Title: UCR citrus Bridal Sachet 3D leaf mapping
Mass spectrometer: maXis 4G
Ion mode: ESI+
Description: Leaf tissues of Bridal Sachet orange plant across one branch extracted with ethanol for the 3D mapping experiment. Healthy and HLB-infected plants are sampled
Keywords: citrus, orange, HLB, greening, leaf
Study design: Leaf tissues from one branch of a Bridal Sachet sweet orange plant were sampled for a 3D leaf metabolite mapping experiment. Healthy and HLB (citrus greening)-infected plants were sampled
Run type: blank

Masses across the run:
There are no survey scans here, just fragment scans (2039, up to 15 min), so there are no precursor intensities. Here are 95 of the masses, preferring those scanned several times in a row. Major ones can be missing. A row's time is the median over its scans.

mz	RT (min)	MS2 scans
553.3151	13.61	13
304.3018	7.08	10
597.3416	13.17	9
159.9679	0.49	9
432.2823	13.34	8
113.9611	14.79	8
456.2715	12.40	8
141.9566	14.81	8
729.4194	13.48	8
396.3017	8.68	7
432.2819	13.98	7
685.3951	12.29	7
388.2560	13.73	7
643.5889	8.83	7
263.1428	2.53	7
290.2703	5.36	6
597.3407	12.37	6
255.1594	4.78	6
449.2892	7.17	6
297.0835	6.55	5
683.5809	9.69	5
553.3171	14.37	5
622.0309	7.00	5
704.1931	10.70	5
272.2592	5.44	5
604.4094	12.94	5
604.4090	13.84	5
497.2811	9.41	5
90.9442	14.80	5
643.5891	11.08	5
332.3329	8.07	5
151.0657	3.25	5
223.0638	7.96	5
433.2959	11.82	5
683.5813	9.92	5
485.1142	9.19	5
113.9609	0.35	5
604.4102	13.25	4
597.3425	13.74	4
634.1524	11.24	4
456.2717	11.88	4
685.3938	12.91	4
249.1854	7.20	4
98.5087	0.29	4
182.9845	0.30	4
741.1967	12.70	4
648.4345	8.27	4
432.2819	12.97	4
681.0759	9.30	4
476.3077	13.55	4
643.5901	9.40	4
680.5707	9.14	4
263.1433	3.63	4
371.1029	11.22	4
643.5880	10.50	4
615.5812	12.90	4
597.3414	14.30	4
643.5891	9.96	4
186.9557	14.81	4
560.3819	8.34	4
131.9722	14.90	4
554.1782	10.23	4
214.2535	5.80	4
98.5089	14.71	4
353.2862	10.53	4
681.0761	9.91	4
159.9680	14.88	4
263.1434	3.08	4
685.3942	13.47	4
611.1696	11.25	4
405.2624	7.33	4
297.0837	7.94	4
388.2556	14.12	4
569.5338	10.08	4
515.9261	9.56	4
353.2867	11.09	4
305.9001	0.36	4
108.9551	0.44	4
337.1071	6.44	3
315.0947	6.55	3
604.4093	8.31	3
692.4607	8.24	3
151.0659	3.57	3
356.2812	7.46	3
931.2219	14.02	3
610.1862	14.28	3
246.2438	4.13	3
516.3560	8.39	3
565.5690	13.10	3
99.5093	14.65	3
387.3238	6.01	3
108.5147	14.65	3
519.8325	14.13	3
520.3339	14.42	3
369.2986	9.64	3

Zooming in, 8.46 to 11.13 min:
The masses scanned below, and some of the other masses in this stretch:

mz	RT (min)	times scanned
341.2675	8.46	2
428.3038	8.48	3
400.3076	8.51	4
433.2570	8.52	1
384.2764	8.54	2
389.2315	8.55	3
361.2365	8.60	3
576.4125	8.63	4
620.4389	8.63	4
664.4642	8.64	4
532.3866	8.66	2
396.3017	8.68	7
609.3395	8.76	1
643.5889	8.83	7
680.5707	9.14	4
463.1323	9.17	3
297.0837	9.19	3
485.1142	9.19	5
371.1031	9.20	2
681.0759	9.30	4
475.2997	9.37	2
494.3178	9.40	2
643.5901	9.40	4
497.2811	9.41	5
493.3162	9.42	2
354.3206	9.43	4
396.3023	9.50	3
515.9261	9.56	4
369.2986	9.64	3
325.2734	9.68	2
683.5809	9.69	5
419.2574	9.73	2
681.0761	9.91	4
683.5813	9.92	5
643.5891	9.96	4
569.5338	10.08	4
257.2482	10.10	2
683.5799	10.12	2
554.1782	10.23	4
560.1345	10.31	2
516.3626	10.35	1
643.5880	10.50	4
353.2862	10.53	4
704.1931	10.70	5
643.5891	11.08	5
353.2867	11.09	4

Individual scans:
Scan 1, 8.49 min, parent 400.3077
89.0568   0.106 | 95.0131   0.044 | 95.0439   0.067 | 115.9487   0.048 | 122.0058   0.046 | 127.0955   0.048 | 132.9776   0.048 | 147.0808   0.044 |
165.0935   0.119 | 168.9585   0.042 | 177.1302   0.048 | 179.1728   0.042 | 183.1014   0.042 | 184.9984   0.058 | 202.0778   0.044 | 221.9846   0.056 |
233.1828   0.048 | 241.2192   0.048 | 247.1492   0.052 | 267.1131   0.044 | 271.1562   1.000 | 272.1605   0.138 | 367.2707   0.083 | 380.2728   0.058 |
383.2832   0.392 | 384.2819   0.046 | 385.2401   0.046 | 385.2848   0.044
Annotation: Ion formula C22H42NO5+; adduct and structure open. This scan alone may not settle the call.

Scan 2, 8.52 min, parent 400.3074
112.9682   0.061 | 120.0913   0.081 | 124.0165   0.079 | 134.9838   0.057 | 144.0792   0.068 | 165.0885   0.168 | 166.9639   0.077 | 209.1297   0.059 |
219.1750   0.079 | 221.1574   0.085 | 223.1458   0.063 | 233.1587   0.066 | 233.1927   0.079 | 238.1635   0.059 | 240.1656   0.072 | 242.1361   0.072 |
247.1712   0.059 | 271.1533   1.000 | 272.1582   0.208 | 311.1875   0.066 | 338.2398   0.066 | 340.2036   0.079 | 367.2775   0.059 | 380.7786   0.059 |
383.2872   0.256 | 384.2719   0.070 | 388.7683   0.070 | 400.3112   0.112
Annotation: [M+NH4]+ of C22H38O5; best candidate, uncertain: Triton X-45(n=4), CC(C)(C)CC(C)(C)c1ccc(OCCOCCOCCOCCO)cc1. This scan alone may not settle the call. (p = 0.55).
Peak assignments: 209.1297 C16H17+; 219.1750 C15H23O+; 238.1635 C10H24NO5+; 242.1361 C12H20NO4+; 271.1533 C14H23O5+; 384.2719 C21H38NO5+ (loss of CH4)
Possible structures for C22H38O5 [M+NH4]+ (probability): Triton X-45(n=4), CC(C)(C)CC(C)(C)c1ccc(OCCOCCOCCOCCO)cc1 (55%); CCCCCC(C)(C)c1ccc(OCCOCCOCCOCCO)cc1 (3%); something else (42%)

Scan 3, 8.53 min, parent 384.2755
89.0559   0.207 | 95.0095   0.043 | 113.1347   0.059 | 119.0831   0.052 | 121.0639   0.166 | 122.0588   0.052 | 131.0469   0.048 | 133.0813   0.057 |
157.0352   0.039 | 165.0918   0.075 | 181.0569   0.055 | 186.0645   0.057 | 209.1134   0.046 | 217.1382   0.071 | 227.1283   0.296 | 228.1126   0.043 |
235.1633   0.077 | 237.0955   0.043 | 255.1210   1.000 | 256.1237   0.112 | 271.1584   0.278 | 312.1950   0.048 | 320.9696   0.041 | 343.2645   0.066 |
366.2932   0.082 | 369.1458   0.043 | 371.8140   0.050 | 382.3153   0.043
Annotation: Tentative composition C21H38NO5+. (p = 0.62).
Peak assignments: 122.0588 C7H8NO+; 165.0918 C10H13O2+; 227.1283 C12H19O4+; 255.1210 C13H19O5+

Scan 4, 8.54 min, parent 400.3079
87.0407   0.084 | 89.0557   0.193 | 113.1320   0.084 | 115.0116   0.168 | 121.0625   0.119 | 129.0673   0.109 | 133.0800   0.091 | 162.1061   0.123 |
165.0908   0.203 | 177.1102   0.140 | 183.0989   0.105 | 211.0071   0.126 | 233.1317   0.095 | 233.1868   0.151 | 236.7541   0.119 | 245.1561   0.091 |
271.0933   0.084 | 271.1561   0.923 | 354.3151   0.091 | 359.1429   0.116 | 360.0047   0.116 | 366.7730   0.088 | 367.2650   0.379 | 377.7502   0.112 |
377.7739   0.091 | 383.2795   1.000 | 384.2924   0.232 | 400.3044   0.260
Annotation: Ion formula C22H42NO5+; adduct and structure open. This scan alone may not settle the call.

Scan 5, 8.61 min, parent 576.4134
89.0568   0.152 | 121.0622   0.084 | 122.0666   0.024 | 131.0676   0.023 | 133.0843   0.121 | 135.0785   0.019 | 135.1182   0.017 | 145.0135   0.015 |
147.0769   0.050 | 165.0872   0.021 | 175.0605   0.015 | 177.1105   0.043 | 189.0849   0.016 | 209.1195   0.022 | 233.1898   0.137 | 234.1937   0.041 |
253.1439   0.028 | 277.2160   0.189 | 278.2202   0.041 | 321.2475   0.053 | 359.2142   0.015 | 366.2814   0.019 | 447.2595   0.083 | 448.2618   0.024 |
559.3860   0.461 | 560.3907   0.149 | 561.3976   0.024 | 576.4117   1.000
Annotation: [M+NH4]+ of C30H54O9, probably Anapoe-X-114, CC(C)(C)CC(C)(C)c1ccc(OCCOCCOCCOCCOCCOCCOCCOCCO)cc1. (p = 0.73). Class: Benzene and substituted derivatives.
Peak assignments: 135.0785 C9H11O+; 253.1439 C14H21O4+; 277.2160 C18H29O2+ (piece *CCOCCOc1ccc(C(C)(C)CC(C)(C)C)cc1); 366.2814 C18H40NO6+; 447.2595 C22H39O9+ (piece *c1ccc(OCCOCCOCCOCCOCCOCCOCCOCCO)cc1); 559.3860 C30H55O9+ (loss of NH3)
Possible structures for C30H54O9 [M+NH4]+ (probability): Anapoe-X-114, CC(C)(C)CC(C)(C)c1ccc(OCCOCCOCCOCCOCCOCCOCCOCCO)cc1 (73%); CCCCCCCCc1ccc(OCCOCCOCCOCCOCCOCCOCCOCCO)cc1 (4%); something else (23%)

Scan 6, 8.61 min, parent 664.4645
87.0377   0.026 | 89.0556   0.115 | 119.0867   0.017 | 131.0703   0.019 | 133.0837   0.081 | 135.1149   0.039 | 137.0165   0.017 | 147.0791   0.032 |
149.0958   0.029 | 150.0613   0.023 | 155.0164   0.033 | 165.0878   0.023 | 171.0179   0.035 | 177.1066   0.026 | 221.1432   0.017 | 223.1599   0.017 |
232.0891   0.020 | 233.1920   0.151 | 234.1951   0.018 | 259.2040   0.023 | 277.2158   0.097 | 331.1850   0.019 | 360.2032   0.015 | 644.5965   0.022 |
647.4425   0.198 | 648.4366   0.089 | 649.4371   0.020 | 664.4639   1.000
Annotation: Ion formula C34H66NO11+; adduct and structure open. This scan alone may not settle the call.

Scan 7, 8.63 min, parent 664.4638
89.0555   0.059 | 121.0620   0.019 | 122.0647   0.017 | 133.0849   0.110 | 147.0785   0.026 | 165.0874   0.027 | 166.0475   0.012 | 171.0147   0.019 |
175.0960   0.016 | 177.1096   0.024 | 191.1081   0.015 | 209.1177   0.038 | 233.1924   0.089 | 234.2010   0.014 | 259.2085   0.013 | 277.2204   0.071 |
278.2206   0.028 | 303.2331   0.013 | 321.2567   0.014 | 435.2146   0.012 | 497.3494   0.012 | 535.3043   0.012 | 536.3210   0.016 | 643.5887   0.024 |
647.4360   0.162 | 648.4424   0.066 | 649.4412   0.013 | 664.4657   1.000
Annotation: [M+NH4]+ of C34H62O11; best candidate, uncertain: Oxtoxynol-10, CC(C)(C)CC(C)(C)c1ccc(OCCOCCOCCOCCOCCOCCOCCOCCOCCOCCO)cc1. (p = 0.56). Class: Benzene and substituted derivatives.
Peak assignments: 147.0785 C10H11O+; 175.0960 C8H15O4+; 209.1177 C12H17O3+; 303.2331 C20H31O2+; 321.2567 C24H33+; 535.3043 C26H47O11+; 647.4360 C34H63O11+ (loss of NH3); 664.4657 C34H66NO11+ (precursor)
Possible structures for C34H62O11 [M+NH4]+ (probability): Oxtoxynol-10, CC(C)(C)CC(C)(C)c1ccc(OCCOCCOCCOCCOCCOCCOCCOCCOCCOCCO)cc1 (56%); CCCCCCCCc1ccc(OCCOCCOCCOCCOCCOCCOCCOCCOCCOCCO)cc1 (10%); CCCCCC(C)(C)c1ccc(OCCOCCOCCOCCOCCOCCOCCOCCOCCOCCO)cc1 (4%); something else (30%)

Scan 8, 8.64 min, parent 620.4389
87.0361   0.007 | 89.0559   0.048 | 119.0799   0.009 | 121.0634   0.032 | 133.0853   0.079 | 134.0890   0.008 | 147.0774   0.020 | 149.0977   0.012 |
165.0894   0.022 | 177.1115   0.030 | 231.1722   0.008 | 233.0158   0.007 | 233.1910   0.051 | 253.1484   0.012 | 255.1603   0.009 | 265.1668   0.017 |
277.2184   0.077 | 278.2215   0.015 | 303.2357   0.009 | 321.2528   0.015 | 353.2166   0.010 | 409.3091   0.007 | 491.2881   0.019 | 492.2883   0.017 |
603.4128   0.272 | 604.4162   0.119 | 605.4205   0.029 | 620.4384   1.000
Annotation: [M+NH4]+ of C32H58O10; best candidate, uncertain: Igepal CA, CC(C)(C)CC(C)(C)c1ccc(OCCOCCOCCOCCOCCOCCOCCOCCOCCO)cc1. (p = 0.57). Class: Benzene and substituted derivatives.
Peak assignments: 165.0894 C10H13O2+; 491.2881 C24H43O10+; 603.4128 C32H59O10+ (loss of NH3); 620.4384 C32H62NO10+ (precursor)
Possible structures for C32H58O10 [M+NH4]+ (probability): Igepal CA, CC(C)(C)CC(C)(C)c1ccc(OCCOCCOCCOCCOCCOCCOCCOCCOCCO)cc1 (57%); CCCCCCCCc1ccc(OCCOCCOCCOCCOCCOCCOCCOCCOCCO)cc1 (13%); something else (30%)

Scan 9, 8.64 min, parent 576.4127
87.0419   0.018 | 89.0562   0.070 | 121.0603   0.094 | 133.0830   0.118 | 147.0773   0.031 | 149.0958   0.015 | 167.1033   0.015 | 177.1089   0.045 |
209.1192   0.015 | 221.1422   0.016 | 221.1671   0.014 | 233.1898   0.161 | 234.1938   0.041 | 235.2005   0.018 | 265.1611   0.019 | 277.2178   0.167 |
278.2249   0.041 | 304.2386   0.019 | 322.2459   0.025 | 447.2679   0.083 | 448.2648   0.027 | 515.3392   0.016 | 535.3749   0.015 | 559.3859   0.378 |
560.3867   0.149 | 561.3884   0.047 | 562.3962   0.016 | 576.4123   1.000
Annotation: [M+NH4]+ of C30H54O9, probably Anapoe-X-114, CC(C)(C)CC(C)(C)c1ccc(OCCOCCOCCOCCOCCOCCOCCOCCO)cc1. (p = 0.72). Class: Benzene and substituted derivatives.
Peak assignments: 149.0958 C10H13O+; 265.1611 C12H25O6+ (piece *CCOCCOCCOCCOCCOCCO); 277.2178 C18H29O2+ (piece *CCOCCOc1ccc(C(C)(C)CC(C)(C)C)cc1); 559.3859 C30H55O9+ (loss of NH3); 562.3962 C29H56NO9+ (loss of CH2); 576.4123 C30H58NO9+ (precursor)
Possible structures for C30H54O9 [M+NH4]+ (probability): Anapoe-X-114, CC(C)(C)CC(C)(C)c1ccc(OCCOCCOCCOCCOCCOCCOCCOCCO)cc1 (72%); CCCCCCCCc1ccc(OCCOCCOCCOCCOCCOCCOCCOCCO)cc1 (4%); something else (24%)

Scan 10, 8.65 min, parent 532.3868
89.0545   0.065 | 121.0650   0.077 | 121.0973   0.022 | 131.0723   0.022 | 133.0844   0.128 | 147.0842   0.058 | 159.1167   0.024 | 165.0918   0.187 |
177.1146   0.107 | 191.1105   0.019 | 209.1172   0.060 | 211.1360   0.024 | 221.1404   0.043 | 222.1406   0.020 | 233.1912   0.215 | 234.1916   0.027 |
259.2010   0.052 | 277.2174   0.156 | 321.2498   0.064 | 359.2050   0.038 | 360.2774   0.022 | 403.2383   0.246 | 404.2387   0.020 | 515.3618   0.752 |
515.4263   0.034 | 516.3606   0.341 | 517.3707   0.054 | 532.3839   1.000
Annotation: Ion formula C28H54NO8+; adduct and structure open. (p = 1.00). Class: Benzene and substituted derivatives.
Peak assignments: 165.0918 C10H13O2+; 209.1172 C12H17O3+; 277.2174 C18H29O2+; 359.2050 C18H31O7+; 532.3839 C28H54NO8+ (precursor)

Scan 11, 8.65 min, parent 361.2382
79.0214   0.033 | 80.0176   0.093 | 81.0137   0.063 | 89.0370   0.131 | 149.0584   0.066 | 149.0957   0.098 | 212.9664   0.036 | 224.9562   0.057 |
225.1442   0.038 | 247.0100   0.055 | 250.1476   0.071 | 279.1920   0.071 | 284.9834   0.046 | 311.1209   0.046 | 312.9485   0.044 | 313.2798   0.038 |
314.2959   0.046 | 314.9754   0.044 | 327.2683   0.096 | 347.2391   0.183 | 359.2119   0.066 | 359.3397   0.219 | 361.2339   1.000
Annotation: Tentative composition C20H34NaO4+. This scan alone may not settle the call.

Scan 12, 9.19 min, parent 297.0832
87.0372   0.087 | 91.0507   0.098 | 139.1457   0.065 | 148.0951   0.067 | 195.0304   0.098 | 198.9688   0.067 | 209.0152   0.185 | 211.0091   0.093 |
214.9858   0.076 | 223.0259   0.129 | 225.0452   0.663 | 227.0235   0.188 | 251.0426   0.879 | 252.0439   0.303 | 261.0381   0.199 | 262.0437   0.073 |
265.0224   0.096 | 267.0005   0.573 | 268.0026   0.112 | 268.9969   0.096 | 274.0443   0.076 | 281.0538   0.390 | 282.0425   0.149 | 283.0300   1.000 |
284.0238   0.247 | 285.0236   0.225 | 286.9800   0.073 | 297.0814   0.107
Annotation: Neutral losses: C2H6O to 251.0426. By mass alone: 148.0951 C6H14NO3+.

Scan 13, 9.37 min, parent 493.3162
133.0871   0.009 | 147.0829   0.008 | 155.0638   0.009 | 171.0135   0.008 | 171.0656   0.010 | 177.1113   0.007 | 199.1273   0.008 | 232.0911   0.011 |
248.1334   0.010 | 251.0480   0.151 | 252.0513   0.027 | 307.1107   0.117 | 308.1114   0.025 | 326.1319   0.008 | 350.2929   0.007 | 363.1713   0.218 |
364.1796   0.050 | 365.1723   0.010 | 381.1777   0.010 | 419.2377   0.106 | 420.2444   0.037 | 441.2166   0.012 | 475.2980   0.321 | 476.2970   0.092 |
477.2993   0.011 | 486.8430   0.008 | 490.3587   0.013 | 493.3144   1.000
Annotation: Ion formula C26H46NaO7+; adduct and structure open. Another ion of the same compound would help confirm this.

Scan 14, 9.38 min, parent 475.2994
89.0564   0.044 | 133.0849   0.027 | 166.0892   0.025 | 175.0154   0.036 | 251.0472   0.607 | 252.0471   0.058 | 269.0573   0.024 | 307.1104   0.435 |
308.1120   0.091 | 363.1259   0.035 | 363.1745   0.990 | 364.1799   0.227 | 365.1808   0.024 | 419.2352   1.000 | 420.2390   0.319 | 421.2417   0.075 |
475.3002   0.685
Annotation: [M+H]+ of C28H43O4P; best candidate, uncertain: bis(2,4-ditert-butylphenyl) hydrogen phosphate, CC(C)(C)c1ccc(OP(=O)(O)Oc2ccc(C(C)(C)C)cc2C(C)(C)C)c(C(C)(C)C)c1.

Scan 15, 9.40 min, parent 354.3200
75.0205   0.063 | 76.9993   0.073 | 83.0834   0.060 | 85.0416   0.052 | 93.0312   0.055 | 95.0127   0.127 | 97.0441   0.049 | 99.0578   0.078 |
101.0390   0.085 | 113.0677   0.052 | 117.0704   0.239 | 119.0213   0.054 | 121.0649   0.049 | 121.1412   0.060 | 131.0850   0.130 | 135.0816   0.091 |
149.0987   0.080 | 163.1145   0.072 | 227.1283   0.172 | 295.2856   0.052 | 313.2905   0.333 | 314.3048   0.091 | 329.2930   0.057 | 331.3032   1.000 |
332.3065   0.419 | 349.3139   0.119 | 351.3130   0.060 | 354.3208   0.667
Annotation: By mass alone: 117.0704 C9H9+, 101.0390 C8H5+, 95.0127 C5H3O2+.

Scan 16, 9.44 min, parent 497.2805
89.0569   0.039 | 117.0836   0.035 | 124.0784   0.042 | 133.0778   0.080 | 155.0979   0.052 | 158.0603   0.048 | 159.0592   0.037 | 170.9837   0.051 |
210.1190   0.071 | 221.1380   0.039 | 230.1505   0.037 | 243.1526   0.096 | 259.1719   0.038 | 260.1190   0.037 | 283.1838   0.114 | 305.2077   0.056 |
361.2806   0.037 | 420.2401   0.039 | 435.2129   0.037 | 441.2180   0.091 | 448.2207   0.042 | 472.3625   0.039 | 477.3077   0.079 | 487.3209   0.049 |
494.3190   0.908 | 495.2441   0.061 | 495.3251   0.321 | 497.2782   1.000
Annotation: Comes out with scan 14, and together they fit one molecule, C28H43O4P, as [M+H]+ there and [M+Na]+ here. The ion is then C28H43NaO4P+.

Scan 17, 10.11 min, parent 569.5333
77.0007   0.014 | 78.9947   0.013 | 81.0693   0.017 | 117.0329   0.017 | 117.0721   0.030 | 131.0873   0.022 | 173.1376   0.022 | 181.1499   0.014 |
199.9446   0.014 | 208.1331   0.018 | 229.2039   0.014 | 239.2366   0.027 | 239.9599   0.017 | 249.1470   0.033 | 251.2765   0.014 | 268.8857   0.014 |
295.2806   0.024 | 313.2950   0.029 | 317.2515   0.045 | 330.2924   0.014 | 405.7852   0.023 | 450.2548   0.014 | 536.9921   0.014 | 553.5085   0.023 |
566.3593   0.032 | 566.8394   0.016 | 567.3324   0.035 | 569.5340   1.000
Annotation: Unknown.

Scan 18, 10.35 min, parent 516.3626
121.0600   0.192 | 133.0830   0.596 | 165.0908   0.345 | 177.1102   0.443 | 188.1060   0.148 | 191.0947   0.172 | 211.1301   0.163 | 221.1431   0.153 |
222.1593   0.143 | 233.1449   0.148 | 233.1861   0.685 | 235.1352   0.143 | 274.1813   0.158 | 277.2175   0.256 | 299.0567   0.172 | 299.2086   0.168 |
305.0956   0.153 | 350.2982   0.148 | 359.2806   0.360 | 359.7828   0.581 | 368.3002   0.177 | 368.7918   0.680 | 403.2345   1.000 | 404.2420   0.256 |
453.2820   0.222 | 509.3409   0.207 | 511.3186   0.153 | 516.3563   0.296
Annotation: Tentative composition C28H51O8+. The selected precursor is its M+1 isotope peak.

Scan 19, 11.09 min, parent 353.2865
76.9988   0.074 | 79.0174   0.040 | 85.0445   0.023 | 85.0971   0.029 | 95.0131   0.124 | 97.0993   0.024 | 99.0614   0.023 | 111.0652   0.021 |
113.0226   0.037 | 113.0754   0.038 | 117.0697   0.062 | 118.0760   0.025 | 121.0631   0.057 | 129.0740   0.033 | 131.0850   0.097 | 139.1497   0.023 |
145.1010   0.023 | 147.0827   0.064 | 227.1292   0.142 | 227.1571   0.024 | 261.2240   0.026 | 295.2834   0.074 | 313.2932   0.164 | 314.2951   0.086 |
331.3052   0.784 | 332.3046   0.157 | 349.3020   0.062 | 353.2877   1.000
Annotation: By mass alone: 131.0850 C10H11+, 117.0697 C9H9+, 95.0131 C5H3O2+.

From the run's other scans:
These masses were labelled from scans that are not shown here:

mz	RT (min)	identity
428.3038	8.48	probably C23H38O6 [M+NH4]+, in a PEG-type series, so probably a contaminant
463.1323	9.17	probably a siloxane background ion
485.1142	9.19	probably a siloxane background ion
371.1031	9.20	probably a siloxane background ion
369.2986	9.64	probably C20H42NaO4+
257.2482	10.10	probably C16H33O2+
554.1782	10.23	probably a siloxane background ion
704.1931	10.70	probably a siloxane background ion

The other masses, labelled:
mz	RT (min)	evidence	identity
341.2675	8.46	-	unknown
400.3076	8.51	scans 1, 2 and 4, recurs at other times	tentatively Triton X-45(n=4), C22H38O5 [M+NH4]+, usually a lab contaminant (perhaps background, or a peak's tail)
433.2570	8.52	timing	probably [M+Na]+ of the molecule that gives 428.3038 (C23H38O6), in a PEG-type series, so probably a contaminant
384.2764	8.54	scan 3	tentatively C21H38NO5+, in a PEG-type series, so probably a contaminant
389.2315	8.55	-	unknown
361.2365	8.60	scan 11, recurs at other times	tentatively C20H34NaO4+ (perhaps background, or a peak's tail)
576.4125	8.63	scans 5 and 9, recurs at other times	likely Anapoe-X-114, C30H54O9 [M+NH4]+, usually a lab contaminant (perhaps background, or a peak's tail)
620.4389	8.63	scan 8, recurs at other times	tentatively Igepal CA, C32H58O10 [M+NH4]+, usually a lab contaminant (perhaps background, or a peak's tail)
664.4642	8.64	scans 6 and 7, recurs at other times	tentatively Oxtoxynol-10, C34H62O11 [M+NH4]+, usually a lab contaminant (perhaps background, or a peak's tail)
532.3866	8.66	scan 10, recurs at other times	C28H54NO8+ (perhaps background, or a peak's tail)
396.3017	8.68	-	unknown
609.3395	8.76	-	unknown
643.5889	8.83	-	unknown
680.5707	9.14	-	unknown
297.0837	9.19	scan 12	unknown
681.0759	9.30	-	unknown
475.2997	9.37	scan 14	tentatively bis(2,4-ditert-butylphenyl) hydrogen phosphate, C28H43O4P [M+H]+, usually a lab contaminant
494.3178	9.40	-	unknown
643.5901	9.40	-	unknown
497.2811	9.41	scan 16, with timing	probably [M+Na]+ of the molecule that gives 475.2997 (C28H43O4P), usually a lab contaminant
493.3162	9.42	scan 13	probably C26H46NaO7+
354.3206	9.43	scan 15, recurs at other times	unknown (perhaps background, or a peak's tail)
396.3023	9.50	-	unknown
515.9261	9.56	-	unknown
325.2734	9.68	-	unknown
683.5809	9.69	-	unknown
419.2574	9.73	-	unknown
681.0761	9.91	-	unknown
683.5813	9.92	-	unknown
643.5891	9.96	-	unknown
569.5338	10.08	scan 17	unknown
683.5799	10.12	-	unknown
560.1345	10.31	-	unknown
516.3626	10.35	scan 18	perhaps an isotope peak of C28H51O8+
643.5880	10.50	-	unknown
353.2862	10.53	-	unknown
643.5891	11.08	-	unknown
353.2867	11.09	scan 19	unknown

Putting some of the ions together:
- At 8.48 min, 2 masses probably come from one molecule, C23H38O6, in a PEG-type series, so probably a contaminant: 428.3038 [M+NH4]+ and 433.2570 [M+Na]+.
- At 9.37 min, 2 masses probably come from one molecule, tentatively bis(2,4-ditert-butylphenyl) hydrogen phosphate (C28H43O4P), usually a lab contaminant: 475.2997 [M+H]+ and 497.2811 [M+Na]+.